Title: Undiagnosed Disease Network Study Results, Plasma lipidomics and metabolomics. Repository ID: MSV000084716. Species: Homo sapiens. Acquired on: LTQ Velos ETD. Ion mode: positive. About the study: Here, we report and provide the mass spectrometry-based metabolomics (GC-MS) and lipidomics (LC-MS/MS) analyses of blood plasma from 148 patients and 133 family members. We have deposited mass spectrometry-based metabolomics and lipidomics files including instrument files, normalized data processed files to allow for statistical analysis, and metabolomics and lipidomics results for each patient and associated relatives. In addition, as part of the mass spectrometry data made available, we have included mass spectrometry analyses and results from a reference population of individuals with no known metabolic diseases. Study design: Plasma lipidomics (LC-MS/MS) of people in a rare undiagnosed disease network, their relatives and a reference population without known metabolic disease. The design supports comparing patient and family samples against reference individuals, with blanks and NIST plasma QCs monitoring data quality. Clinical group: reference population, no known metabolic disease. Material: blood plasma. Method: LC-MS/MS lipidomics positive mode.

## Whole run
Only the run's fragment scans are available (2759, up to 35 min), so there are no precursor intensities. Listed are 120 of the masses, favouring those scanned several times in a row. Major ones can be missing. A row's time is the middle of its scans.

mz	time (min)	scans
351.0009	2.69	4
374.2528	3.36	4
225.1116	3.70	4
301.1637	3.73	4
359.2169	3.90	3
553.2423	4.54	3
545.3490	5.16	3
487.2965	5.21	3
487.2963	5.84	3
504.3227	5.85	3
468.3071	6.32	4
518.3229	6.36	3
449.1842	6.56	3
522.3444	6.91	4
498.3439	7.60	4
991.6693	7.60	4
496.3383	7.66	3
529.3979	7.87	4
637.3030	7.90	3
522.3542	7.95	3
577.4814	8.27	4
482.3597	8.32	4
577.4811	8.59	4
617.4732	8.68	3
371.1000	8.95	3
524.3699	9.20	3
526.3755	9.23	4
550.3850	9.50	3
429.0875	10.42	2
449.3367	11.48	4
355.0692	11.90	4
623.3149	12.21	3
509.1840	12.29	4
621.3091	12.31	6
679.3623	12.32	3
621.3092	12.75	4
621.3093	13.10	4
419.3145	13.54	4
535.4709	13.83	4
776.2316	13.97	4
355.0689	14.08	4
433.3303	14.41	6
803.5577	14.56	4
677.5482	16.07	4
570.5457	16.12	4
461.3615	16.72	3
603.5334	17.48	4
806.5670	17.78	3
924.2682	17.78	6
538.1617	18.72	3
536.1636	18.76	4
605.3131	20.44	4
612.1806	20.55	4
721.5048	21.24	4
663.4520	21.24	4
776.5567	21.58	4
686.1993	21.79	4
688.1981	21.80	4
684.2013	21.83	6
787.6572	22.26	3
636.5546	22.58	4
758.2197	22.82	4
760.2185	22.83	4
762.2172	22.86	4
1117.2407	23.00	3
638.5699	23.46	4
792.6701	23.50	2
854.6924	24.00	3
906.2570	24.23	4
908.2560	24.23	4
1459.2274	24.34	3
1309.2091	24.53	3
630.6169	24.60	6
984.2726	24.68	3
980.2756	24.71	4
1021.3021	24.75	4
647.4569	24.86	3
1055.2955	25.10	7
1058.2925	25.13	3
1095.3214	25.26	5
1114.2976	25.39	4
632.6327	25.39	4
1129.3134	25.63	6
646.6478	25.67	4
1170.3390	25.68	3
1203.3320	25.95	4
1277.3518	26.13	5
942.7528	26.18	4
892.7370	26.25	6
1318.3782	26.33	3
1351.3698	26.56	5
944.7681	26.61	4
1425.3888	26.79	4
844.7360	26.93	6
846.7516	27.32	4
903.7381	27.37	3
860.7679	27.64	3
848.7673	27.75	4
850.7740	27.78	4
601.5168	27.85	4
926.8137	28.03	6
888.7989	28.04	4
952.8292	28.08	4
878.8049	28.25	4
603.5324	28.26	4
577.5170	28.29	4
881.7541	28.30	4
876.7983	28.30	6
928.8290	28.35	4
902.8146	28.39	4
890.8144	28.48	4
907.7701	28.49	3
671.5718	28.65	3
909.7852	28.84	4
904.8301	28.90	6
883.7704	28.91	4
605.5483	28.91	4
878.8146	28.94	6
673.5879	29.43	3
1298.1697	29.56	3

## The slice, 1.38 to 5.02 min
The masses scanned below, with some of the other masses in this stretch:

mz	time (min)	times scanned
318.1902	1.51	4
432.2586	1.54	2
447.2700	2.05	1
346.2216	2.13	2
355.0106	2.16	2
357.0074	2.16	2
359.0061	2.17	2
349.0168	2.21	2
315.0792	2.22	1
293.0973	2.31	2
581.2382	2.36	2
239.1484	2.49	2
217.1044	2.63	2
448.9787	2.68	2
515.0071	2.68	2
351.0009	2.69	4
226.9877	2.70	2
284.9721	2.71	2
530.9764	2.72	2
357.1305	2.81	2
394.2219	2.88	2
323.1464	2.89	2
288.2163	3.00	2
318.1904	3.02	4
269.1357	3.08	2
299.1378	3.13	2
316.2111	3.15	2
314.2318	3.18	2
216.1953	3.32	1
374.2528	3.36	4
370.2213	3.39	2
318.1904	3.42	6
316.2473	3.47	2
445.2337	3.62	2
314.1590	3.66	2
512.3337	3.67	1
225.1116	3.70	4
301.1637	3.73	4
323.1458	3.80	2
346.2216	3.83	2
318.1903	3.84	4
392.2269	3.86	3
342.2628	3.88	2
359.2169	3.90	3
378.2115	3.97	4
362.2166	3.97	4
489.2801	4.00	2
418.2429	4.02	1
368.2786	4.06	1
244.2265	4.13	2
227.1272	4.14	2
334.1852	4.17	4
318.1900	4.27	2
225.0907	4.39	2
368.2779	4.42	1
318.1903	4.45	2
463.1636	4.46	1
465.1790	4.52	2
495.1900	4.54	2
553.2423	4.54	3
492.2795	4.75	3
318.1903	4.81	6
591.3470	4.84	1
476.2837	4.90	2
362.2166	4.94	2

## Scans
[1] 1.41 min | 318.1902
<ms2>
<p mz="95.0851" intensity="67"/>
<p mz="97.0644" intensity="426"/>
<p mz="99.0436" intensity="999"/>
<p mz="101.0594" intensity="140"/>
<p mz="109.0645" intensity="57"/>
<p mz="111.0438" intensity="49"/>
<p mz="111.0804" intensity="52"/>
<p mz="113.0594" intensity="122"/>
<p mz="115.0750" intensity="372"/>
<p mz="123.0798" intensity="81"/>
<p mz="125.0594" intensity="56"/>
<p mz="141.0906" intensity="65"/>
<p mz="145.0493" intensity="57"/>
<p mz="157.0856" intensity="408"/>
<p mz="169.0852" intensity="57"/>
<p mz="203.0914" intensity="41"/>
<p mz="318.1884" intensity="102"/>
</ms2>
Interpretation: Likely formula C15H24O6 ([M+NH4]+, ion C15H28NO6+).
Peak assignments: 95.0851 = C7H11+ | 97.0644 = C6H9O+ | 99.0436 = C5H7O2+ | 101.0594 = C5H9O2+ | 109.0645 = C7H9O+ | 111.0438 = C6H7O2+ | 111.0804 = C7H11O+ | 113.0594 = C6H9O2+ | 115.0750 = C6H11O2+ | 123.0798 = C8H11O+ | 125.0594 = C7H9O2+ | 141.0906 = C8H13O2+ | 145.0493 = C6H9O4+ | 157.0856 = C8H13O3+ | 169.0852 = C9H13O3+ | 203.0914 = C9H15O5+ | 318.1884 = C15H28NO6+ precursor

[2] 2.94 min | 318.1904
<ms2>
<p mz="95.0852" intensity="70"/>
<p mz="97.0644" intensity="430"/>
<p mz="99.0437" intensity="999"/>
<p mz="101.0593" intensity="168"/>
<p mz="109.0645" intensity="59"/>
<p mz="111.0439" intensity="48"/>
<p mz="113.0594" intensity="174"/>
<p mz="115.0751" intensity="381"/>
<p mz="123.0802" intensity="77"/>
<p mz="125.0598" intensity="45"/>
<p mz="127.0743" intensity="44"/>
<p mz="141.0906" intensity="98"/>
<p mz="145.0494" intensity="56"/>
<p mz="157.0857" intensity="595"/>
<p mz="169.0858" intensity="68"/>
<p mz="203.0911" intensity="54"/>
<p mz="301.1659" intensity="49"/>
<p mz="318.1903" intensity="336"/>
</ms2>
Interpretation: Composition C15H28NO6+; not identified further.
Peak assignments: 95.0852 = C7H11+ | 97.0644 = C6H9O+ | 99.0437 = C5H7O2+ | 101.0593 = C5H9O2+ | 109.0645 = C7H9O+ | 111.0439 = C6H7O2+ | 113.0594 = C6H9O2+ | 115.0751 = C6H11O2+ | 123.0802 = C8H11O+ | 125.0598 = C7H9O2+ | 127.0743 = C7H11O2+ | 141.0906 = C8H13O2+ | 145.0494 = C6H9O4+ | 157.0857 = C8H13O3+ | 169.0858 = C9H13O3+ | 203.0911 = C9H15O5+ | 318.1903 = C15H28NO6+ precursor

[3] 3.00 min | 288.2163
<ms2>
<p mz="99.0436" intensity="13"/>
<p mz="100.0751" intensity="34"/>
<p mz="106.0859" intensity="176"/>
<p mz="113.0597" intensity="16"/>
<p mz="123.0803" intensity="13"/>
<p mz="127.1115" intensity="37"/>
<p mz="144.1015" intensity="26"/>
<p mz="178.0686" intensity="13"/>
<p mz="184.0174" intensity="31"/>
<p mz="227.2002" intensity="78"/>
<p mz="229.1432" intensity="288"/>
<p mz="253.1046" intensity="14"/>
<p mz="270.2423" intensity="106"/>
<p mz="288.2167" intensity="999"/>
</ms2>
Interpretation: Composition C15H30NO4+; not identified further.
Peak assignments: 99.0436 = C5H7O2+ | 100.0751 = C5H10NO+ | 106.0859 = C4H12NO2+ | 113.0597 = C6H9O2+ | 123.0803 = C8H11O+ | 127.1115 = C8H15O+ | 144.1015 = C7H14NO2+ | 227.2002 = C14H27O2+ (loss of CH3NO2) | 229.1432 = C12H21O4+ (loss of C3H9N) | 288.2167 = C15H30NO4+ precursor

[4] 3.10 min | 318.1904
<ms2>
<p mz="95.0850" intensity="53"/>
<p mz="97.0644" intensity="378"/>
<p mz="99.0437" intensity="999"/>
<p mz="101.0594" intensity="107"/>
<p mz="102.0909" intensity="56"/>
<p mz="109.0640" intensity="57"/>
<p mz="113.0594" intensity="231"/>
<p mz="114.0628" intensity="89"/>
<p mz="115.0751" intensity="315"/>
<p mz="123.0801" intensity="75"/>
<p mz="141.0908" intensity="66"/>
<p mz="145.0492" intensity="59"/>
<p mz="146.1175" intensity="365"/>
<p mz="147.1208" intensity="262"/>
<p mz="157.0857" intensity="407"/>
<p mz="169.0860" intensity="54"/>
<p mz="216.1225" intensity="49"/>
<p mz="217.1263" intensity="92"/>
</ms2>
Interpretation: Composition C15H28NO6+; not identified further.
Peak assignments: 95.0850 = C7H11+ | 97.0644 = C6H9O+ | 99.0437 = C5H7O2+ | 101.0594 = C5H9O2+ | 109.0640 = C7H9O+ | 113.0594 = C6H9O2+ | 115.0751 = C6H11O2+ | 123.0801 = C8H11O+ | 141.0908 = C8H13O2+ | 145.0492 = C6H9O4+ | 157.0857 = C8H13O3+ | 169.0860 = C9H13O3+ | 216.1225 = C10H18NO4+

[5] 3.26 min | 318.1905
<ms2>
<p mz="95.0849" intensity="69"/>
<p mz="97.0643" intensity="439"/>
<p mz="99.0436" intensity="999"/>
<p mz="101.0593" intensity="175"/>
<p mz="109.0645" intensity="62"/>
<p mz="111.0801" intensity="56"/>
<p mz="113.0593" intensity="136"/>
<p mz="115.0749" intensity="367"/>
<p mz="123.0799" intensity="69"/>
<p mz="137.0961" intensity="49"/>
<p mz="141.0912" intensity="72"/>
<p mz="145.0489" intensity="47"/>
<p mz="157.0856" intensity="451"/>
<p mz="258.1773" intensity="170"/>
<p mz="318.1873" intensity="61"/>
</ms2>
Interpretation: Likely formula C15H24O6 ([M+NH4]+, ion C15H28NO6+).
Peak assignments: 95.0849 = C7H11+ | 97.0643 = C6H9O+ | 99.0436 = C5H7O2+ | 101.0593 = C5H9O2+ | 109.0645 = C7H9O+ | 111.0801 = C7H11O+ | 113.0593 = C6H9O2+ | 115.0749 = C6H11O2+ | 123.0799 = C8H11O+ | 137.0961 = C9H13O+ | 141.0912 = C8H13O2+ | 145.0489 = C6H9O4+ | 157.0856 = C8H13O3+ | 318.1873 = C15H28NO6+ precursor

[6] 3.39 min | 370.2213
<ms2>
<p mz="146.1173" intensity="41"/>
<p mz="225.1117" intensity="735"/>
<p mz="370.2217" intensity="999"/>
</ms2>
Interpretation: Ion formula probably C19H32NO6+.
Peak assignments: 146.1173 = C7H16NO2+ | 225.1117 = C12H17O4+ | 370.2217 = C19H32NO6+ precursor

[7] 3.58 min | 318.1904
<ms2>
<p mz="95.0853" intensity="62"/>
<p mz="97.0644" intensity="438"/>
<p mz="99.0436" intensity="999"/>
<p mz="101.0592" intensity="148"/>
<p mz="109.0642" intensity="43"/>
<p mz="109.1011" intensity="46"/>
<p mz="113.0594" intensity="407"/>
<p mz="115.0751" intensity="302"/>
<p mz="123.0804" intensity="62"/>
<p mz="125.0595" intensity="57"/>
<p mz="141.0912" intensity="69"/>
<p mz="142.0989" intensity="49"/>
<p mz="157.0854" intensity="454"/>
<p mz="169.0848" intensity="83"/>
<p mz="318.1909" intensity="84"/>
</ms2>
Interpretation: Likely formula C15H24O6 ([M+NH4]+, ion C15H28NO6+).
Peak assignments: 95.0853 = C7H11+ | 97.0644 = C6H9O+ | 99.0436 = C5H7O2+ | 101.0592 = C5H9O2+ | 109.0642 = C7H9O+ | 109.1011 = C8H13+ | 113.0594 = C6H9O2+ | 115.0751 = C6H11O2+ | 123.0804 = C8H11O+ | 125.0595 = C7H9O2+ | 141.0912 = C8H13O2+ | 157.0854 = C8H13O3+ | 169.0848 = C9H13O3+ | 318.1909 = C15H28NO6+ precursor

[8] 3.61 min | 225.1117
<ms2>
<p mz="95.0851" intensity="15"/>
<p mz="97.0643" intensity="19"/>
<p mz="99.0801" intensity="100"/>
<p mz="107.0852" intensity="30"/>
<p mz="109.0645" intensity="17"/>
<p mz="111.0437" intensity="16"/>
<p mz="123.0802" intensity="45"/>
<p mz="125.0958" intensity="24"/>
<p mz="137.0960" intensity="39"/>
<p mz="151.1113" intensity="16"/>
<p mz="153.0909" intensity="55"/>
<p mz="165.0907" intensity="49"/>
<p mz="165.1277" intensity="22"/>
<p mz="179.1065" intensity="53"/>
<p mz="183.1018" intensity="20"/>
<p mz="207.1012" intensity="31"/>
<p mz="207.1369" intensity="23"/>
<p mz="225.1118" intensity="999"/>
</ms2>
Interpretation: Composition C12H17O4+; not identified further.
Peak assignments: 95.0851 = C7H11+ | 97.0643 = C6H9O+ | 99.0801 = C6H11O+ | 107.0852 = C8H11+ | 109.0645 = C7H9O+ | 111.0437 = C6H7O2+ | 123.0802 = C8H11O+ | 125.0958 = C8H13O+ | 137.0960 = C9H13O+ (loss of C3H4O3) | 151.1113 = C10H15O+ (loss of C2H2O3) | 153.0909 = C9H13O2+ (loss of C3H4O2) | 165.0907 = C10H13O2+ (loss of C2H4O2) | 179.1065 = C11H15O2+ (loss of CH2O2) | 183.1018 = C10H15O3+ (loss of C2H2O) | 207.1012 = C12H15O3+ (loss of H2O) | 225.1118 = C12H17O4+ precursor

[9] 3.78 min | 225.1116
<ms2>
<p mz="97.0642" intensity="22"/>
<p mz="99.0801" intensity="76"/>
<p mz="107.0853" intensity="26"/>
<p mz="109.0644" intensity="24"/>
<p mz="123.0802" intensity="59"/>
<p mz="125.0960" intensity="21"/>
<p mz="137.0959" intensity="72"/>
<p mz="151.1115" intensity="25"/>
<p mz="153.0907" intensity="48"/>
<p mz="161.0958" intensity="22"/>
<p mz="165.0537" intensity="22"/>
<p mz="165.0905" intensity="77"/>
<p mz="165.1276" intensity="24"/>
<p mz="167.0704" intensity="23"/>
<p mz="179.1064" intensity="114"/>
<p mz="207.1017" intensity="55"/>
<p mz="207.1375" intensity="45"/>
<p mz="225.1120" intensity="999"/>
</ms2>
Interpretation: Likely formula C12H16O4 ([M+H]+, ion C12H17O4+).
Peak assignments: 97.0642 = C6H9O+ | 99.0801 = C6H11O+ | 107.0853 = C8H11+ | 109.0644 = C7H9O+ | 123.0802 = C8H11O+ | 125.0960 = C8H13O+ | 137.0959 = C9H13O+ (loss of C3H4O3) | 151.1115 = C10H15O+ (loss of C2H2O3) | 153.0907 = C9H13O2+ (loss of C3H4O2) | 161.0958 = C11H13O+ (loss of CH2O2 + H2O) | 165.0537 = C9H9O3+ (loss of C3H8O) | 165.0905 = C10H13O2+ (loss of C2H4O2) | 167.0704 = C9H11O3+ (loss of C3H6O) | 179.1064 = C11H15O2+ (loss of CH2O2) | 207.1017 = C12H15O3+ (loss of H2O) | 225.1120 = C12H17O4+ precursor

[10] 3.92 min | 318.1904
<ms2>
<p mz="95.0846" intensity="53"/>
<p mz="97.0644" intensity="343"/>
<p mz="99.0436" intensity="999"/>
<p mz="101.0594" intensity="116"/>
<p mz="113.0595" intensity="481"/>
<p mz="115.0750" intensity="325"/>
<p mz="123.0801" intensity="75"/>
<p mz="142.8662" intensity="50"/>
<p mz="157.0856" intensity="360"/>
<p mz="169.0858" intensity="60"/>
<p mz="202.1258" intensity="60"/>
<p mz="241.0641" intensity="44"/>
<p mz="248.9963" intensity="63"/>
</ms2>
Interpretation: Likely formula C15H24O6 ([M+NH4]+, ion C15H28NO6+).
Peak assignments: 95.0846 = C7H11+ | 97.0644 = C6H9O+ | 99.0436 = C5H7O2+ | 101.0594 = C5H9O2+ | 113.0595 = C6H9O2+ | 115.0750 = C6H11O2+ | 123.0801 = C8H11O+ | 157.0856 = C8H13O3+ | 169.0858 = C9H13O3+

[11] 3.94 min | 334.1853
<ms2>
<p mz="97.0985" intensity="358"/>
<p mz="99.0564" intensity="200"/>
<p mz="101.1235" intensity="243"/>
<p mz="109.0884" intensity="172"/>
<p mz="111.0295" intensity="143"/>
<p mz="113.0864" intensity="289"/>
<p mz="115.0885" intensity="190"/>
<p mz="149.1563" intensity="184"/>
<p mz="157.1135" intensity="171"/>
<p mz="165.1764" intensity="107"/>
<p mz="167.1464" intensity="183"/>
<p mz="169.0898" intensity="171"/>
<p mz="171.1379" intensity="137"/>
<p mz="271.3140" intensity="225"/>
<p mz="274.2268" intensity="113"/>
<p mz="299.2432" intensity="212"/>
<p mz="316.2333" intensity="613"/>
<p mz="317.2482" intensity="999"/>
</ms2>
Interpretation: Composition C15H28NO7+; not identified further. This scan alone may not settle the call. Some main peaks are unassigned, so the spectrum may be mixed.

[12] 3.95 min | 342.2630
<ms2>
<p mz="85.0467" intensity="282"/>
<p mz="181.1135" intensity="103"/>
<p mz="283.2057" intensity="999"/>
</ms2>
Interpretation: Ion formula probably C19H36NO4+. This scan alone may not settle the call. Some main peaks are unassigned, so the spectrum may be mixed.

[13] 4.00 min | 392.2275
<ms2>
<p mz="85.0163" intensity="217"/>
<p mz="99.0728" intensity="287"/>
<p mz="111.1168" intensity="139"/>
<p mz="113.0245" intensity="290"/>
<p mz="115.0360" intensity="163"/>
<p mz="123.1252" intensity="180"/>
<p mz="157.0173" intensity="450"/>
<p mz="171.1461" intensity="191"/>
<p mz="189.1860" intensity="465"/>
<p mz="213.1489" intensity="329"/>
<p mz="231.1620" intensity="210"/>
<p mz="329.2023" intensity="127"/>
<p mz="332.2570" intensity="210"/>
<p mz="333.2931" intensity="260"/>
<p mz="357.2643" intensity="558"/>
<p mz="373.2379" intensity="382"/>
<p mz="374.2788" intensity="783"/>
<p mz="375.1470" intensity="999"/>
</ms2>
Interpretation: Ion formula probably C18H34NO8+. This scan alone may not settle the call.

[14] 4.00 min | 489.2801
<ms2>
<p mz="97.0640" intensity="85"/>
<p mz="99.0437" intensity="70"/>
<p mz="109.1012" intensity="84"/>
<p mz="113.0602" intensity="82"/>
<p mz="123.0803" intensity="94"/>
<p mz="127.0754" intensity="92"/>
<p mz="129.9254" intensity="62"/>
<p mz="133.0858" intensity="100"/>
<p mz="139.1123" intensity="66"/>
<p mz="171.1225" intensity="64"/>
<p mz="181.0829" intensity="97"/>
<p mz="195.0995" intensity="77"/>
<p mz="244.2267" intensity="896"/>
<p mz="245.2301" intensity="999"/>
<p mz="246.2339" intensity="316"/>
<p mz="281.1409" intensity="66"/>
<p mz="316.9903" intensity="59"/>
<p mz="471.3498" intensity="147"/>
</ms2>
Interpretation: By mass alone: 133.0858 C6H13O3+, 127.0754 C7H11O2+, 123.0803 C8H11O+, 109.1012 C8H13+, 99.0437 C5H7O2+. Formula candidates: C24H45N2O4S2+ 0.10.

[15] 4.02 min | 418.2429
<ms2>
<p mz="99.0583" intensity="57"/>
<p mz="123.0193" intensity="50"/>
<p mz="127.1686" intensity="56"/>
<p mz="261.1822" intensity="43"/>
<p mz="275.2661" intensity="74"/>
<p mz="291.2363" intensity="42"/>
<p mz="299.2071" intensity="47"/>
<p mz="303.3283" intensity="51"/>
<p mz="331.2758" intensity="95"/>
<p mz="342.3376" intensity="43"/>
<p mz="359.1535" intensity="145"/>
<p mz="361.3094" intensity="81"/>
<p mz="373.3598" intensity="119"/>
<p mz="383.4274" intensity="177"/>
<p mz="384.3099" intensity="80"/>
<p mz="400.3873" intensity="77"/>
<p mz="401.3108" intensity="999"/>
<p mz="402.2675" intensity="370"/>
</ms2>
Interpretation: Composition C20H36NO8+; not identified further. This scan alone may not settle the call. Some main peaks are unassigned, so the spectrum may be mixed.

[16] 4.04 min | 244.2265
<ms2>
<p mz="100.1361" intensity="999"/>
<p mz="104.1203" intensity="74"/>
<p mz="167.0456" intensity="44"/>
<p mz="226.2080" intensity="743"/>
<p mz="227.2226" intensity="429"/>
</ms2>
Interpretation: Ion formula probably C14H30NO2+. This scan alone may not settle the call. Some main peaks are unassigned, so the spectrum may be mixed.

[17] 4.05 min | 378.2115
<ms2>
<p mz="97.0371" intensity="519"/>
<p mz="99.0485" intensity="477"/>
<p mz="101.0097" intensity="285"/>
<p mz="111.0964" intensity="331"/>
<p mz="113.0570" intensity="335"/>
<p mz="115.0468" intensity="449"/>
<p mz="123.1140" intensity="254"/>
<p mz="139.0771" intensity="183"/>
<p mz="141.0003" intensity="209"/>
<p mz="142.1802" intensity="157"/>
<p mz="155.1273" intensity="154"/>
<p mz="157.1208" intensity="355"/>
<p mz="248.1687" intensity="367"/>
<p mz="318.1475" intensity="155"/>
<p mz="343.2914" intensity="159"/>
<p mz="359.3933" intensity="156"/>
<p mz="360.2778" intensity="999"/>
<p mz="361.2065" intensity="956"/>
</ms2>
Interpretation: Ion formula probably C17H32NO8+. This scan alone may not settle the call. Some main peaks are unassigned, so the spectrum may be mixed.

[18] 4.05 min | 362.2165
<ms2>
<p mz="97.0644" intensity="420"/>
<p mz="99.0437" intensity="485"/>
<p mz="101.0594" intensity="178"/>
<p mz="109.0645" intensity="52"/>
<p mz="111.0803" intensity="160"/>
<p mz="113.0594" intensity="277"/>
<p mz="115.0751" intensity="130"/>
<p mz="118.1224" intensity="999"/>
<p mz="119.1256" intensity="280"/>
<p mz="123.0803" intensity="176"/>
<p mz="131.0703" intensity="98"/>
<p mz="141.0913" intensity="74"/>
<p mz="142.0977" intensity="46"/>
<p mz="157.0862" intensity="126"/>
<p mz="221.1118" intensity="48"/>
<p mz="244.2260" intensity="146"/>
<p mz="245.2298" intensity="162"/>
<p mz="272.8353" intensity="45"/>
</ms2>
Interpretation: Composition C17H32NO7+; not identified further. This scan alone may not settle the call.
Peak assignments: 97.0644 = C6H9O+ | 99.0437 = C5H7O2+ | 101.0594 = C5H9O2+ | 109.0645 = C7H9O+ | 111.0803 = C7H11O+ | 113.0594 = C6H9O2+ | 115.0751 = C6H11O2+ | 123.0803 = C8H11O+ | 131.0703 = C6H11O3+ | 141.0913 = C8H13O2+ | 157.0862 = C8H13O3+ | 244.2260 = C14H30NO2+

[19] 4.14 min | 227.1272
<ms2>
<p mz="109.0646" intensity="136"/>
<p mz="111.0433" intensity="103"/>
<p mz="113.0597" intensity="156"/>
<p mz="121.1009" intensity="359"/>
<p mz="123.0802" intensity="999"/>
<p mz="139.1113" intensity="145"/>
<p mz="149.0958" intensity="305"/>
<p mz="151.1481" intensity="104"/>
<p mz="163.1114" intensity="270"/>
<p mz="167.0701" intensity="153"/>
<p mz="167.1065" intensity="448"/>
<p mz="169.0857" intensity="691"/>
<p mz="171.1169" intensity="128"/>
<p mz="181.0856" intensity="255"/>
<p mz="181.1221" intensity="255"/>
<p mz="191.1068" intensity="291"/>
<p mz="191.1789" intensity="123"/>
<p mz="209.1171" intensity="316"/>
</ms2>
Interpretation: Likely formula C12H18O4 ([M+H]+, ion C12H19O4+).
Peak assignments: 109.0646 = C7H9O+ | 111.0433 = C6H7O2+ | 113.0597 = C6H9O2+ | 121.1009 = C9H13+ | 123.0802 = C8H11O+ | 139.1113 = C9H15O+ (loss of C3H4O3) | 149.0958 = C10H13O+ (loss of C2H6O3) | 163.1114 = C11H15O+ (loss of CH2O2 + H2O) | 167.0701 = C9H11O3+ (loss of C3H8O) | 167.1065 = C10H15O2+ (loss of C2H4O2) | 169.0857 = C9H13O3+ (loss of C3H6O) | 181.0856 = C10H13O3+ (loss of C2H6O) | 181.1221 = C11H17O2+ (loss of CH2O2) | 191.1068 = C12H15O2+ (loss of 2 H2O) | 209.1171 = C12H17O3+ (loss of H2O)

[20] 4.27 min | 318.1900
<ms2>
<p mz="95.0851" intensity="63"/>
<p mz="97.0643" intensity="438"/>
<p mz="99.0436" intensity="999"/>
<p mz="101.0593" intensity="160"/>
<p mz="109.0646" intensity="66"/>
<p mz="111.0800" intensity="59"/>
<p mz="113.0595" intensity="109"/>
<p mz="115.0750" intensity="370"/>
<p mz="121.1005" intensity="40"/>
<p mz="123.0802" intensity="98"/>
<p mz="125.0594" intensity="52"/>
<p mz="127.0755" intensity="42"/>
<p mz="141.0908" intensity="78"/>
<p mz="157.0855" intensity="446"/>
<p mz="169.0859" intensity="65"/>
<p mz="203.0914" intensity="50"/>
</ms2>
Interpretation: Likely formula C15H24O6 ([M+NH4]+, ion C15H28NO6+).
Peak assignments: 95.0851 = C7H11+ | 97.0643 = C6H9O+ | 99.0436 = C5H7O2+ | 101.0593 = C5H9O2+ | 109.0646 = C7H9O+ | 111.0800 = C7H11O+ | 113.0595 = C6H9O2+ | 115.0750 = C6H11O2+ | 121.1005 = C9H13+ | 123.0802 = C8H11O+ | 125.0594 = C7H9O2+ | 127.0755 = C7H11O2+ | 141.0908 = C8H13O2+ | 157.0855 = C8H13O3+ | 169.0859 = C9H13O3+ | 203.0914 = C9H15O5+

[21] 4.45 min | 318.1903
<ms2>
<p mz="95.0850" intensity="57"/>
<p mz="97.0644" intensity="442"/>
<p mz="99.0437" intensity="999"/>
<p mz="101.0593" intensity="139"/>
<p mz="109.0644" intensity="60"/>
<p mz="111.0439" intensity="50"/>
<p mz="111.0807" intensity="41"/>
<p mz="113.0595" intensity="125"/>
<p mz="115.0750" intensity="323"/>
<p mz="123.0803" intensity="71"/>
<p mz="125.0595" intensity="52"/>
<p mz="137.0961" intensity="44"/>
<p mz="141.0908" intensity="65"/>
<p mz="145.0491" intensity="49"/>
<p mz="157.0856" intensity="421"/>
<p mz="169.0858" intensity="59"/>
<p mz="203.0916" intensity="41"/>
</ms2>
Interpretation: Composition C15H28NO6+; not identified further.
Peak assignments: 95.0850 = C7H11+ | 97.0644 = C6H9O+ | 99.0437 = C5H7O2+ | 101.0593 = C5H9O2+ | 109.0644 = C7H9O+ | 111.0439 = C6H7O2+ | 111.0807 = C7H11O+ | 113.0595 = C6H9O2+ | 115.0750 = C6H11O2+ | 123.0803 = C8H11O+ | 125.0595 = C7H9O2+ | 137.0961 = C9H13O+ | 141.0908 = C8H13O2+ | 145.0491 = C6H9O4+ | 157.0856 = C8H13O3+ | 169.0858 = C9H13O3+ | 203.0916 = C9H15O5+

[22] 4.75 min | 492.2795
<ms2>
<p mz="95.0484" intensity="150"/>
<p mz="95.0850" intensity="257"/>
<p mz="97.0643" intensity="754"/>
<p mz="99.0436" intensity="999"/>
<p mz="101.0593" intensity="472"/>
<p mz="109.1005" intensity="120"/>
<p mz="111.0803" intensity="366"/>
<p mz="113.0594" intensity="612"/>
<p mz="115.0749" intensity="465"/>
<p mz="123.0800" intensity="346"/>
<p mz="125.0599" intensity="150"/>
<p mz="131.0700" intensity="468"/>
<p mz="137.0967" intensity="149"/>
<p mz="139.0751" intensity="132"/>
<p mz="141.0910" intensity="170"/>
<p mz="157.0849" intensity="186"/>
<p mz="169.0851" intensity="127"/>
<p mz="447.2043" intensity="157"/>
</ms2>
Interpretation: Composition C23H42NO10+; not identified further.
Peak assignments: 95.0484 = C6H7O+ | 95.0850 = C7H11+ | 97.0643 = C6H9O+ | 99.0436 = C5H7O2+ | 101.0593 = C5H9O2+ | 109.1005 = C8H13+ | 111.0803 = C7H11O+ | 113.0594 = C6H9O2+ | 115.0749 = C6H11O2+ | 123.0800 = C8H11O+ | 125.0599 = C7H9O2+ | 131.0700 = C6H11O3+ | 137.0967 = C9H13O+ | 139.0751 = C8H11O2+ | 141.0910 = C8H13O2+ | 157.0849 = C8H13O3+ | 169.0851 = C9H13O3+

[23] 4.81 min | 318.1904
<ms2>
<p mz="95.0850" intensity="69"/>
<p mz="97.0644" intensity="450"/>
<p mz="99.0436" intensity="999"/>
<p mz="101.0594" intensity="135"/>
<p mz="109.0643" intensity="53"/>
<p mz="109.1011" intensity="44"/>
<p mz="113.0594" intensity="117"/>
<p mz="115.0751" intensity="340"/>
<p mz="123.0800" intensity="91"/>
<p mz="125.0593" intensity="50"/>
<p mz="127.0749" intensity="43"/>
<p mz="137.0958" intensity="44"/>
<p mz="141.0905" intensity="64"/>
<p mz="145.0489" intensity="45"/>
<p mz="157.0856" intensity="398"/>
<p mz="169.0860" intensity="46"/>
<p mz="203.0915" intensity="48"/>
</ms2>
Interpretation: Composition C15H28NO6+; not identified further.
Peak assignments: 95.0850 = C7H11+ | 97.0644 = C6H9O+ | 99.0436 = C5H7O2+ | 101.0594 = C5H9O2+ | 109.0643 = C7H9O+ | 109.1011 = C8H13+ | 113.0594 = C6H9O2+ | 115.0751 = C6H11O2+ | 123.0800 = C8H11O+ | 125.0593 = C7H9O2+ | 127.0749 = C7H11O2+ | 137.0958 = C9H13O+ | 141.0905 = C8H13O2+ | 145.0489 = C6H9O4+ | 157.0856 = C8H13O3+ | 169.0860 = C9H13O3+ | 203.0915 = C9H15O5+

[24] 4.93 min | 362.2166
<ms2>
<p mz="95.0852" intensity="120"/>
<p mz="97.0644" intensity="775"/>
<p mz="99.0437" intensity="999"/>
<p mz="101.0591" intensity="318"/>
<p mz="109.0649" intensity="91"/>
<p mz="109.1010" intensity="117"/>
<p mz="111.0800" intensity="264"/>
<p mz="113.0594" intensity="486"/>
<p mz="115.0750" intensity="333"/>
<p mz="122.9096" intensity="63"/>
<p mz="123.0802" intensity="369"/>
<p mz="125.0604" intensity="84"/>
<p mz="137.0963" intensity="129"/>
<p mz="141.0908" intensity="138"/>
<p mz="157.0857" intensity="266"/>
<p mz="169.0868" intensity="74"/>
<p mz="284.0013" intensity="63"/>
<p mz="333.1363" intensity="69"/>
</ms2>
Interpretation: Composition C17H32NO7+; not identified further.
Peak assignments: 95.0852 = C7H11+ | 97.0644 = C6H9O+ | 99.0437 = C5H7O2+ | 101.0591 = C5H9O2+ | 109.0649 = C7H9O+ | 109.1010 = C8H13+ | 111.0800 = C7H11O+ | 113.0594 = C6H9O2+ | 115.0750 = C6H11O2+ | 123.0802 = C8H11O+ | 125.0604 = C7H9O2+ | 137.0963 = C9H13O+ | 141.0908 = C8H13O2+ | 157.0857 = C8H13O3+
Structure candidates for C17H28O7 [M+NH4]+, most likely first: 0.11 [6-oxo-6-(2-prop-2-enoyloxyethoxy)hexyl] 6-hydroxyhexanoate, C=CC(=O)OCCOC(=O)CCCCCOC(=O)CCCCCO | 0.04 C=CC(=O)OCCCOC(C1COC(C)(C)O1)C1COC(C)(C)O1 | 0.85 none of these

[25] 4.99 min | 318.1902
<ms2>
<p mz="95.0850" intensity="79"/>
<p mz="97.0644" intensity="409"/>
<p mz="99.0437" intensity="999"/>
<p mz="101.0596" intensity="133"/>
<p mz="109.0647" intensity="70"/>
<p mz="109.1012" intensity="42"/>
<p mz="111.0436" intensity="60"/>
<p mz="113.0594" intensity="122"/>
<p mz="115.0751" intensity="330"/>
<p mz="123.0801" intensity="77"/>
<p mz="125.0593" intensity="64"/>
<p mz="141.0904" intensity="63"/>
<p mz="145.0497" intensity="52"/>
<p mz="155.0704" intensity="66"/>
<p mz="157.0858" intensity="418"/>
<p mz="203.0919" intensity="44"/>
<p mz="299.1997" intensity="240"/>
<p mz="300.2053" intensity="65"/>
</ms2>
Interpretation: Likely formula C15H24O6 ([M+NH4]+, ion C15H28NO6+).
Peak assignments: 95.0850 = C7H11+ | 97.0644 = C6H9O+ | 99.0437 = C5H7O2+ | 101.0596 = C5H9O2+ | 109.0647 = C7H9O+ | 109.1012 = C8H13+ | 111.0436 = C6H7O2+ | 113.0594 = C6H9O2+ | 115.0751 = C6H11O2+ | 123.0801 = C8H11O+ | 125.0593 = C7H9O2+ | 141.0904 = C8H13O2+ | 145.0497 = C6H9O4+ | 155.0704 = C8H11O3+ | 157.0858 = C8H13O3+ | 203.0919 = C9H15O5+

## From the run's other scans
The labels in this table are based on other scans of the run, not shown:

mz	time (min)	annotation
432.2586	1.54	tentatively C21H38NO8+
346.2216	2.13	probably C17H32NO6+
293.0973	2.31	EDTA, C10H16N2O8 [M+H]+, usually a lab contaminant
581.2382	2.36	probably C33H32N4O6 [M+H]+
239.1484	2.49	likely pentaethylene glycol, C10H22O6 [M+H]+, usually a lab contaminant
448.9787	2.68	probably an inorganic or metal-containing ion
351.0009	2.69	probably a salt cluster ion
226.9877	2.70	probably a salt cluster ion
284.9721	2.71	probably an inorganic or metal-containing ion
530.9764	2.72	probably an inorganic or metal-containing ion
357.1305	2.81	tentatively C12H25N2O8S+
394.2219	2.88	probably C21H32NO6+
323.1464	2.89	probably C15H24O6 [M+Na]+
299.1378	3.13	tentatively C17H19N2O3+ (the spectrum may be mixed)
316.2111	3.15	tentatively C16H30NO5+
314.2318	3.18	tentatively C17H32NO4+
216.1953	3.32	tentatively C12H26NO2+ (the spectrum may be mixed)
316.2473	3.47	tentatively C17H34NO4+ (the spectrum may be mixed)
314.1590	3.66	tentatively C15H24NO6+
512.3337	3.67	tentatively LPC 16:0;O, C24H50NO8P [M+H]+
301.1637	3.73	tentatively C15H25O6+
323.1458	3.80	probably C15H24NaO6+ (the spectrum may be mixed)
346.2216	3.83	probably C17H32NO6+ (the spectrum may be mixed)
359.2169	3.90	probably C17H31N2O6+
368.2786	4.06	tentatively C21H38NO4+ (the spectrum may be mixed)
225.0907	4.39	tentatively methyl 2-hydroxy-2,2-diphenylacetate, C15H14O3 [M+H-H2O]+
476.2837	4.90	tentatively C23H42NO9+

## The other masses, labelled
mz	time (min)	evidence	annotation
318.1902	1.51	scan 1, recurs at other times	probably C15H24O6 [M+NH4]+ (perhaps background, or a peak's tail)
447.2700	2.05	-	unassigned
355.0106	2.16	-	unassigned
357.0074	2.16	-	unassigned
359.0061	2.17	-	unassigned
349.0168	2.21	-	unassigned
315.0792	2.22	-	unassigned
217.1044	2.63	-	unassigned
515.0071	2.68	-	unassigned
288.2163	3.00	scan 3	C15H30NO4+
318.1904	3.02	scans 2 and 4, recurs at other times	C15H28NO6+ (perhaps background, or a peak's tail)
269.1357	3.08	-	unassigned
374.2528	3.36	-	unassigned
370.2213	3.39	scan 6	tentatively C19H32NO6+
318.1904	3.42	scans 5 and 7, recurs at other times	probably C15H24O6 [M+NH4]+ (perhaps background, or a peak's tail)
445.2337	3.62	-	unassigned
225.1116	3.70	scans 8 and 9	probably C12H16O4 [M+H]+
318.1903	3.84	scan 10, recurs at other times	probably C15H24O6 [M+NH4]+ (perhaps background, or a peak's tail)
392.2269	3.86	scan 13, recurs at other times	tentatively C18H34NO8+ (perhaps background, or a peak's tail)
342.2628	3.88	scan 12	tentatively C19H36NO4+ (the spectrum may be mixed)
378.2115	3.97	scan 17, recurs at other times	tentatively C17H32NO8+ (the spectrum may be mixed) (perhaps background, or a peak's tail)
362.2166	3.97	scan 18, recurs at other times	probably C17H32NO7+ (perhaps background, or a peak's tail)
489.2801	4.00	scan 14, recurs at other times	unassigned (perhaps background, or a peak's tail)
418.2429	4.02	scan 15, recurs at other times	probably C20H36NO8+ (the spectrum may be mixed) (perhaps background, or a peak's tail)
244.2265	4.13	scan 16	tentatively C14H30NO2+ (the spectrum may be mixed)
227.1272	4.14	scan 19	probably C12H18O4 [M+H]+
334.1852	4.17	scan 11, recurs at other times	probably C15H28NO7+ (the spectrum may be mixed) (perhaps background, or a peak's tail)
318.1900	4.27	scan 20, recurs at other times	probably C15H24O6 [M+NH4]+ (perhaps background, or a peak's tail)
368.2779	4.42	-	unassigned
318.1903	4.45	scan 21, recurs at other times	C15H28NO6+ (perhaps background, or a peak's tail)
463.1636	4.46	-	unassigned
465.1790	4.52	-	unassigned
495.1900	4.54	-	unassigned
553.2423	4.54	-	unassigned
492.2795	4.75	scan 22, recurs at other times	C23H42NO10+ (perhaps background, or a peak's tail)
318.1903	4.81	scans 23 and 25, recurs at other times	probably C15H24O6 [M+NH4]+ (perhaps background, or a peak's tail)
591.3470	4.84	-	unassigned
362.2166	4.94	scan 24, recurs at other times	C17H32NO7+ (perhaps background, or a peak's tail)